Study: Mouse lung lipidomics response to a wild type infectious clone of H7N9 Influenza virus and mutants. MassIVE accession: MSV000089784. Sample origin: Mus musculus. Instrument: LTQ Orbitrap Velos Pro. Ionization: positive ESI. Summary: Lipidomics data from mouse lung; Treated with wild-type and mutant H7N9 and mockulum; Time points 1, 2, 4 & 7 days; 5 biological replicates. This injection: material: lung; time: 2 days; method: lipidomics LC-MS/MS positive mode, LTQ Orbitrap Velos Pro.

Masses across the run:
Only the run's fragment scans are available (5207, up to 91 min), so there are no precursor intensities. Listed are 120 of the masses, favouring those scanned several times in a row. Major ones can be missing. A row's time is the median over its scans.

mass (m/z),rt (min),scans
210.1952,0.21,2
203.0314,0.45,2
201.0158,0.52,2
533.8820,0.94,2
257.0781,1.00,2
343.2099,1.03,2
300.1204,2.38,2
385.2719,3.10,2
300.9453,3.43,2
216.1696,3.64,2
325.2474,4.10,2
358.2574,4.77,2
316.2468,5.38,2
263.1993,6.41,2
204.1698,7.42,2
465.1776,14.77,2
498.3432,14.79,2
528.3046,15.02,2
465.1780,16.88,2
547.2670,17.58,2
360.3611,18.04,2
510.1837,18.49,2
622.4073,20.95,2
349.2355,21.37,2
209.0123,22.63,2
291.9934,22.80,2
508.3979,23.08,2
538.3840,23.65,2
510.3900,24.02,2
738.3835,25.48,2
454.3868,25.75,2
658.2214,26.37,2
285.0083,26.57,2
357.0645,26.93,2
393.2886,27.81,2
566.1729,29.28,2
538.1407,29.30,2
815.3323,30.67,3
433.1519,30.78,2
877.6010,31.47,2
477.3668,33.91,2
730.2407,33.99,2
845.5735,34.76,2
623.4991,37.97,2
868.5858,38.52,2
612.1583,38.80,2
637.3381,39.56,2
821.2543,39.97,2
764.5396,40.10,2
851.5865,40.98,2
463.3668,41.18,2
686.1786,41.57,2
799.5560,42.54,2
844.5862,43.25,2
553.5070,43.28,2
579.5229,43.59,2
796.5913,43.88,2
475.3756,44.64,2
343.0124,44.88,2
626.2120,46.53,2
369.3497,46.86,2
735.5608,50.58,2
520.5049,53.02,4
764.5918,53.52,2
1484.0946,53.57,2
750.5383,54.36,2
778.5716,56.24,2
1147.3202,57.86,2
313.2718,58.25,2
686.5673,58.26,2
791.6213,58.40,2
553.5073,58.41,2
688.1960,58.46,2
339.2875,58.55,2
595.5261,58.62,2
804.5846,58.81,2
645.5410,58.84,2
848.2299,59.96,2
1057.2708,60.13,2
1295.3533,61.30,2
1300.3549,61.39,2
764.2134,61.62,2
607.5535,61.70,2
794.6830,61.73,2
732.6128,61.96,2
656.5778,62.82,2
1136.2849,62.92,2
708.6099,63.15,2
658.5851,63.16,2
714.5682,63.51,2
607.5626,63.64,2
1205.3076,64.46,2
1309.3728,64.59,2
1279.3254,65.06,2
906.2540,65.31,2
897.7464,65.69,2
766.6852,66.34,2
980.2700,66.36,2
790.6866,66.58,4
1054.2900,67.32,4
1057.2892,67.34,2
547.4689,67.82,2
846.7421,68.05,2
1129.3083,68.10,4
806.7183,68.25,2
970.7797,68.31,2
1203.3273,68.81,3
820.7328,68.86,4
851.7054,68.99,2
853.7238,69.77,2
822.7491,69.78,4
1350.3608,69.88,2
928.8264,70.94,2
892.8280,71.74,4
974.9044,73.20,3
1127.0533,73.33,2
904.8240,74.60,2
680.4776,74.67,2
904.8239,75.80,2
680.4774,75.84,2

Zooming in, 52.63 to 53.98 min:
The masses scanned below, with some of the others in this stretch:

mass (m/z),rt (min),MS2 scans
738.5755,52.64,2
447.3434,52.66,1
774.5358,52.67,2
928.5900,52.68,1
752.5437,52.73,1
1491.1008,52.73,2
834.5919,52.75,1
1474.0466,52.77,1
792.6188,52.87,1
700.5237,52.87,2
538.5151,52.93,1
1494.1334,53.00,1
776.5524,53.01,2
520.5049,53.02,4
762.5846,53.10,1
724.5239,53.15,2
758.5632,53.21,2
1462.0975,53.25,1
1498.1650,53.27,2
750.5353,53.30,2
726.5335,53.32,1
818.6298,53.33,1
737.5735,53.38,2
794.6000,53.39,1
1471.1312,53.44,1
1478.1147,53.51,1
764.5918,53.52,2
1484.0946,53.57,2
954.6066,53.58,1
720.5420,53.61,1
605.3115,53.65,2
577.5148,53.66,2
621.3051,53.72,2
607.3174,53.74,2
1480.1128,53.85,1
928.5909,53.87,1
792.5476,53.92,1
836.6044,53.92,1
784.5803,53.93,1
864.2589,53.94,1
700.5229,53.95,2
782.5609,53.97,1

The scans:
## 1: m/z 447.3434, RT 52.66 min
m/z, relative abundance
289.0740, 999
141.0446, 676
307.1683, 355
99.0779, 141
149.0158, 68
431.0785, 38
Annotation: Ion formula probably C28H47O4+. A better scan would help confirm this. Much of the strong signal is not assigned to this ion.

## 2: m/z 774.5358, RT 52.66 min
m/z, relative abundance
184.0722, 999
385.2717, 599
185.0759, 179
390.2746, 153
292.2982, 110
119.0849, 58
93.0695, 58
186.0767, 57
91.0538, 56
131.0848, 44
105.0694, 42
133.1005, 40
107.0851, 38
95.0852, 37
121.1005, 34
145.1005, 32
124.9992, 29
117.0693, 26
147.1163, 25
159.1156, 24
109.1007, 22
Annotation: Composition C45H77NO7P+; not identified further. Confidence 0.99. Likely class: Glycerophospholipids.
Peak assignments: 390.2746 C20H41NO4P+ | 292.2982 C20H38N+ | 184.0722 C5H15NO4P+ | 133.1005 C10H13+ | 131.0848 C10H11+ | 119.0849 C9H11+ | 105.0694 C8H9+ | 93.0695 C7H9+ | 91.0538 C7H7+

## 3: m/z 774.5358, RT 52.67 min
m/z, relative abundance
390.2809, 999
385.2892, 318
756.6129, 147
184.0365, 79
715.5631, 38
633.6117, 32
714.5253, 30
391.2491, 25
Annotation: Composition C45H77NO7P+; not identified further. A better scan would help confirm this.

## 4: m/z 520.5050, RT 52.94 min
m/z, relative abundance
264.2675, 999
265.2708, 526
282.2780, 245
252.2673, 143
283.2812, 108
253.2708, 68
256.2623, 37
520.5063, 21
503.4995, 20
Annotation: [M+H-H2O]+ of Cer 18:1;O2/16:0, C34H67NO3 (rule-based lipid annotation).
Peak assignments: 520.5063 precursor | 282.2780 C18H36NO+ | 264.2675 C18H34N+ | 252.2673 C17H34N+

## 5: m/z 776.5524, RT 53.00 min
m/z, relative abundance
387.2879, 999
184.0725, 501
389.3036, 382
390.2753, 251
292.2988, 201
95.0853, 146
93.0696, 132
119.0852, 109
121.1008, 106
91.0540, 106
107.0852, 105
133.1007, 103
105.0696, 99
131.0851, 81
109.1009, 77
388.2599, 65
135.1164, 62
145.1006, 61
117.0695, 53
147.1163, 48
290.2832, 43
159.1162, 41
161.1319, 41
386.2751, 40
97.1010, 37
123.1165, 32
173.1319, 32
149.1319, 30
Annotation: Composition C45H79NO7P+; not identified further. Confidence 1.00. Likely class: Glycerophospholipids.
Peak assignments: 390.2753 C20H41NO4P+ | 389.3036 C25H41O3+ | 387.2879 C25H39O3+ | 292.2988 C20H38N+ | 290.2832 C20H36N+ | 184.0725 C5H15NO4P+ | 161.1319 C12H17+ | 159.1162 C12H15+ | 147.1163 C11H15+ | 145.1006 C11H13+ | 135.1164 C10H15+ | 133.1007 C10H13+ | 131.0851 C10H11+ | 121.1008 C9H13+ | 119.0852 C9H11+ | 117.0695 C9H9+ | 109.1009 C8H13+ | 107.0852 C8H11+ | 105.0696 C8H9+ | 95.0853 C7H11+ | 93.0696 C7H9+ | 91.0540 C7H7+

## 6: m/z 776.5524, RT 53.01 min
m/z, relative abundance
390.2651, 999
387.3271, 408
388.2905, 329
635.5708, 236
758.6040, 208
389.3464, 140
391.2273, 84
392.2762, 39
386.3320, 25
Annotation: Composition C45H79NO7P+; not identified further. Confidence 0.98. Likely class: Glycerophospholipids. A better scan would help confirm this.
Peak assignments: 635.5708 C44H75O2+

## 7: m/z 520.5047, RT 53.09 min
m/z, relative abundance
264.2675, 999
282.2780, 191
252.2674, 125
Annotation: ceramide; Cer 18:1;O2/16:0; C34H67NO3; [M+H-H2O]+.
Peak assignments: 282.2780 C18H36NO+ | 264.2675 C18H34N+ | 252.2674 C17H34N+

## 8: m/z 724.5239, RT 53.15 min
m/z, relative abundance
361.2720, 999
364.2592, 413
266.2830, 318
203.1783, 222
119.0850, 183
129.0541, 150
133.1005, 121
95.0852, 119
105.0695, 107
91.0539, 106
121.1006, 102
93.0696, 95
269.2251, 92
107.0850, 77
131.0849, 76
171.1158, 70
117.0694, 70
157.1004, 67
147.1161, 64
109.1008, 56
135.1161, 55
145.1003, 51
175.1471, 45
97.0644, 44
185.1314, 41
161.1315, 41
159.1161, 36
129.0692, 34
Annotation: Composition C41H75NO7P+; not identified further. Confidence 1.00. Likely class: Glycerophospholipids.
Peak assignments: 364.2592 C18H39NO4P+ | 361.2720 C23H37O3+ | 269.2251 C20H29+ | 266.2830 C18H36N+ | 203.1783 C15H23+ | 185.1314 C14H17+ | 175.1471 C13H19+ | 171.1158 C13H15+ | 161.1315 C12H17+ | 157.1004 C12H13+ | 147.1161 C11H15+ | 145.1003 C11H13+ | 135.1161 C10H15+ | 133.1005 C10H13+ | 131.0849 C10H11+ | 129.0541 C6H9O3+ | 121.1006 C9H13+ | 119.0850 C9H11+ | 117.0694 C9H9+ | 109.1008 C8H13+ | 107.0850 C8H11+ | 105.0695 C8H9+ | 97.0644 C6H9O+ | 95.0852 C7H11+ | 93.0696 C7H9+ | 91.0539 C7H7+

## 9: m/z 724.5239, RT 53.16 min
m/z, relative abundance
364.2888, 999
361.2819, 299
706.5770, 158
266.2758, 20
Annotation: Composition C41H75NO7P+; not identified further. Confidence 0.98. Likely class: Glycerophospholipids. A better scan would help confirm this.

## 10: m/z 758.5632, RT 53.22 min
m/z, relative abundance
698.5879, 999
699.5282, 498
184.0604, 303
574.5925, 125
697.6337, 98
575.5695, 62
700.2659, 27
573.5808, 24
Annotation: Ion formula probably C42H81NO8P+. A better scan would help confirm this.

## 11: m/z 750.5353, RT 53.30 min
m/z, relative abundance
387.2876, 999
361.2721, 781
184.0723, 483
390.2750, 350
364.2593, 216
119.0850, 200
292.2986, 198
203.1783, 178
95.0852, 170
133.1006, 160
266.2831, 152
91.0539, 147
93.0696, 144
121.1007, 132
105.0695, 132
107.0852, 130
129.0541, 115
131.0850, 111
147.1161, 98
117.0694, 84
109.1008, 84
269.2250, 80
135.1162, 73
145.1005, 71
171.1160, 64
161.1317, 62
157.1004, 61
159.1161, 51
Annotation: Composition C43H77NO7P+; not identified further. Confidence 1.00. Likely class: Glycerophospholipids.
Peak assignments: 390.2750 C20H41NO4P+ | 387.2876 C25H39O3+ | 364.2593 C18H39NO4P+ | 361.2721 C23H37O3+ | 292.2986 C20H38N+ | 269.2250 C20H29+ | 266.2831 C18H36N+ | 203.1783 C15H23+ | 184.0723 C5H15NO4P+ | 171.1160 C13H15+ | 161.1317 C12H17+ | 159.1161 C12H15+ | 157.1004 C12H13+ | 147.1161 C11H15+ | 145.1005 C11H13+ | 135.1162 C10H15+ | 133.1006 C10H13+ | 131.0850 C10H11+ | 129.0541 C6H9O3+ | 121.1007 C9H13+ | 119.0850 C9H11+ | 117.0694 C9H9+ | 109.1008 C8H13+ | 107.0852 C8H11+ | 105.0695 C8H9+ | 95.0852 C7H11+ | 93.0696 C7H9+ | 91.0539 C7H7+

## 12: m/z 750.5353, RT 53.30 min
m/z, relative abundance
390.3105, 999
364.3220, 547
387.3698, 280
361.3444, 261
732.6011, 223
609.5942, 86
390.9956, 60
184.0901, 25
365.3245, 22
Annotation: Ion formula probably C43H77NO7P+. Confidence 0.74.
Peak assignments: 390.3105 C21H45NO3P+ | 361.3444 C25H45O+

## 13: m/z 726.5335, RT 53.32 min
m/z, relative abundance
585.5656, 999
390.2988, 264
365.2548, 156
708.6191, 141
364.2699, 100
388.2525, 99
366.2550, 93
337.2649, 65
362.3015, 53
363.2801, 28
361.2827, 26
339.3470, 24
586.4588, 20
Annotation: Formula candidates: C39H78NNaO7P+ 0.16.

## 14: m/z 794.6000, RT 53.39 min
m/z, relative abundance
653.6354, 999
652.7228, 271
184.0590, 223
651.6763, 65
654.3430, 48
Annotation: Ion formula probably C46H85NO7P+.

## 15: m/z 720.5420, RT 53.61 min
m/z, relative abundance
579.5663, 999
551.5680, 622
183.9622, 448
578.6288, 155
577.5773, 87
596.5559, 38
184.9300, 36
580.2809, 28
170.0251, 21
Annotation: Formula candidates: C39H80NO6P2+ 0.24.

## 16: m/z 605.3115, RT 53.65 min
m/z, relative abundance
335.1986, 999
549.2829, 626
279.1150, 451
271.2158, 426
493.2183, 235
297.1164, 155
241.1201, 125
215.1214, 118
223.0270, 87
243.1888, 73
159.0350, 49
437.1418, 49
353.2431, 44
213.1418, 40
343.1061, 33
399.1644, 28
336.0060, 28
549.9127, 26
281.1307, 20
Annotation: [M+H]+ of C33H50O6P2, probably Bis (2,4-di-tert-butylphenyl) pentaerythritol diphosphite, CC(C)(C)c1ccc(OP2OCC3(CO2)COP(Oc2ccc(C(C)(C)C)cc2C(C)(C)C)OC3)c(C(C)(C)C)c1. Confidence 0.73. Likely class: Benzene and substituted derivatives. A better scan would help confirm this.
Peak assignments: 279.1150 C22H15+ | 223.0270 C7H13O4P2+
Ranked candidates for C33H50O6P2 [M+H]+: Bis (2,4-di-tert-butylphenyl) pentaerythritol diphosphite, CC(C)(C)c1ccc(OP2OCC3(CO2)COP(Oc2ccc(C(C)(C)C)cc2C(C)(C)C)OC3)c(C(C)(C)C)c1, p=73% | something else, p=27%

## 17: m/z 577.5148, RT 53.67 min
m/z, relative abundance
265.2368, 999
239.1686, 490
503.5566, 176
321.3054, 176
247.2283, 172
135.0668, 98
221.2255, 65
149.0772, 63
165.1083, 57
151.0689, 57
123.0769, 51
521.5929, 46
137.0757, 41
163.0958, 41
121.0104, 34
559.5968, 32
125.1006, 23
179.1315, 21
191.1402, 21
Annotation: Composition C37H69O4+; not identified further. A better scan would help confirm this. Much of the strong signal is not assigned to this ion.

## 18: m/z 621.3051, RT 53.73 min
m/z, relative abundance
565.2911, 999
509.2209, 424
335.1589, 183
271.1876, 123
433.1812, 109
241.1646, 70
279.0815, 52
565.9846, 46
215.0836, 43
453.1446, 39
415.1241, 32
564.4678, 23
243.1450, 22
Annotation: Composition C33H51O7P2+; not identified further. A better scan would help confirm this. Much of the strong signal is not assigned to this ion.

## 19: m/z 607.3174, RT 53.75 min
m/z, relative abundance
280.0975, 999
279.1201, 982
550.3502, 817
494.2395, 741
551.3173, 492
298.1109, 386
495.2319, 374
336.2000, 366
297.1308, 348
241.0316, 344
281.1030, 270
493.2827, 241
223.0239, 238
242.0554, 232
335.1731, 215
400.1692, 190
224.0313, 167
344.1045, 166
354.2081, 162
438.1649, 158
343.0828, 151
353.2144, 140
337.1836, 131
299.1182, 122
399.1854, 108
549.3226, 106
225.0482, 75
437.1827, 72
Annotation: Ion formula probably C33H51O6P2+. What was isolated is the M+2 isotope of that ion.

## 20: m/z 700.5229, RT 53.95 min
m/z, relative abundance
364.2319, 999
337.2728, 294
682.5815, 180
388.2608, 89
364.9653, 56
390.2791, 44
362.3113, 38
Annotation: Composition C39H75NO7P+; not identified further. A better scan would help confirm this.

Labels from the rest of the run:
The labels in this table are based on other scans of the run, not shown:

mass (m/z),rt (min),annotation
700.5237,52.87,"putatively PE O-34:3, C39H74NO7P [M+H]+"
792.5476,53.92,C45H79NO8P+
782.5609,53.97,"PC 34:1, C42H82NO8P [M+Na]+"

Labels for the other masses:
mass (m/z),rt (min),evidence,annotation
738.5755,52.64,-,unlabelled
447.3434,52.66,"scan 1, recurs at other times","tentatively C28H47O4+ (the spectrum may be mixed) (perhaps background, or a peak's tail)"
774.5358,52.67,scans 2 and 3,C45H77NO7P+
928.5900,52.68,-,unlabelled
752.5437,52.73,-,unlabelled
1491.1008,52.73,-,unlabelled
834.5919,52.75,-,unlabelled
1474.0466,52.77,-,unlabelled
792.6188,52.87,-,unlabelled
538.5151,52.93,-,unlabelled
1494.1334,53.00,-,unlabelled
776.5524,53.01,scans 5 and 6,C45H79NO7P+
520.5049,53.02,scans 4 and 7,"Cer 18:1;O2/16:0, C34H67NO3 [M+H-H2O]+"
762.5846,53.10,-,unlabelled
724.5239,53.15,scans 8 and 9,C41H75NO7P+
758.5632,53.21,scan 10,tentatively C42H81NO8P+
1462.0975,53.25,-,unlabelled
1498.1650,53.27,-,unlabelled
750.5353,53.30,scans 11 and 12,C43H77NO7P+
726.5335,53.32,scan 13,unlabelled
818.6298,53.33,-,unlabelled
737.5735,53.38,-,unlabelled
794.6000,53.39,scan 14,tentatively C46H85NO7P+
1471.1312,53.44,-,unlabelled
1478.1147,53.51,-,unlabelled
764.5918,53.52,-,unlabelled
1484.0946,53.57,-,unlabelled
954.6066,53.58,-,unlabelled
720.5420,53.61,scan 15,unlabelled
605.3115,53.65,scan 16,"likely Bis (2,4-di-tert-butylphenyl) pentaerythritol diphosphite, C33H50O6P2 [M+H]+, usually a lab contaminant"
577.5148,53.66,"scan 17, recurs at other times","probably C37H69O4+ (the spectrum may be mixed) (perhaps background, or a peak's tail)"
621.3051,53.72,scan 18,probably C33H51O7P2+ (the spectrum may be mixed)
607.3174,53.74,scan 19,perhaps an isotope peak of C33H51O6P2+
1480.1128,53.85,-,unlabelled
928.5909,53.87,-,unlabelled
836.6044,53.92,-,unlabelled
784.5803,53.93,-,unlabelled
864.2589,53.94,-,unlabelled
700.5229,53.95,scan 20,probably C39H75NO7P+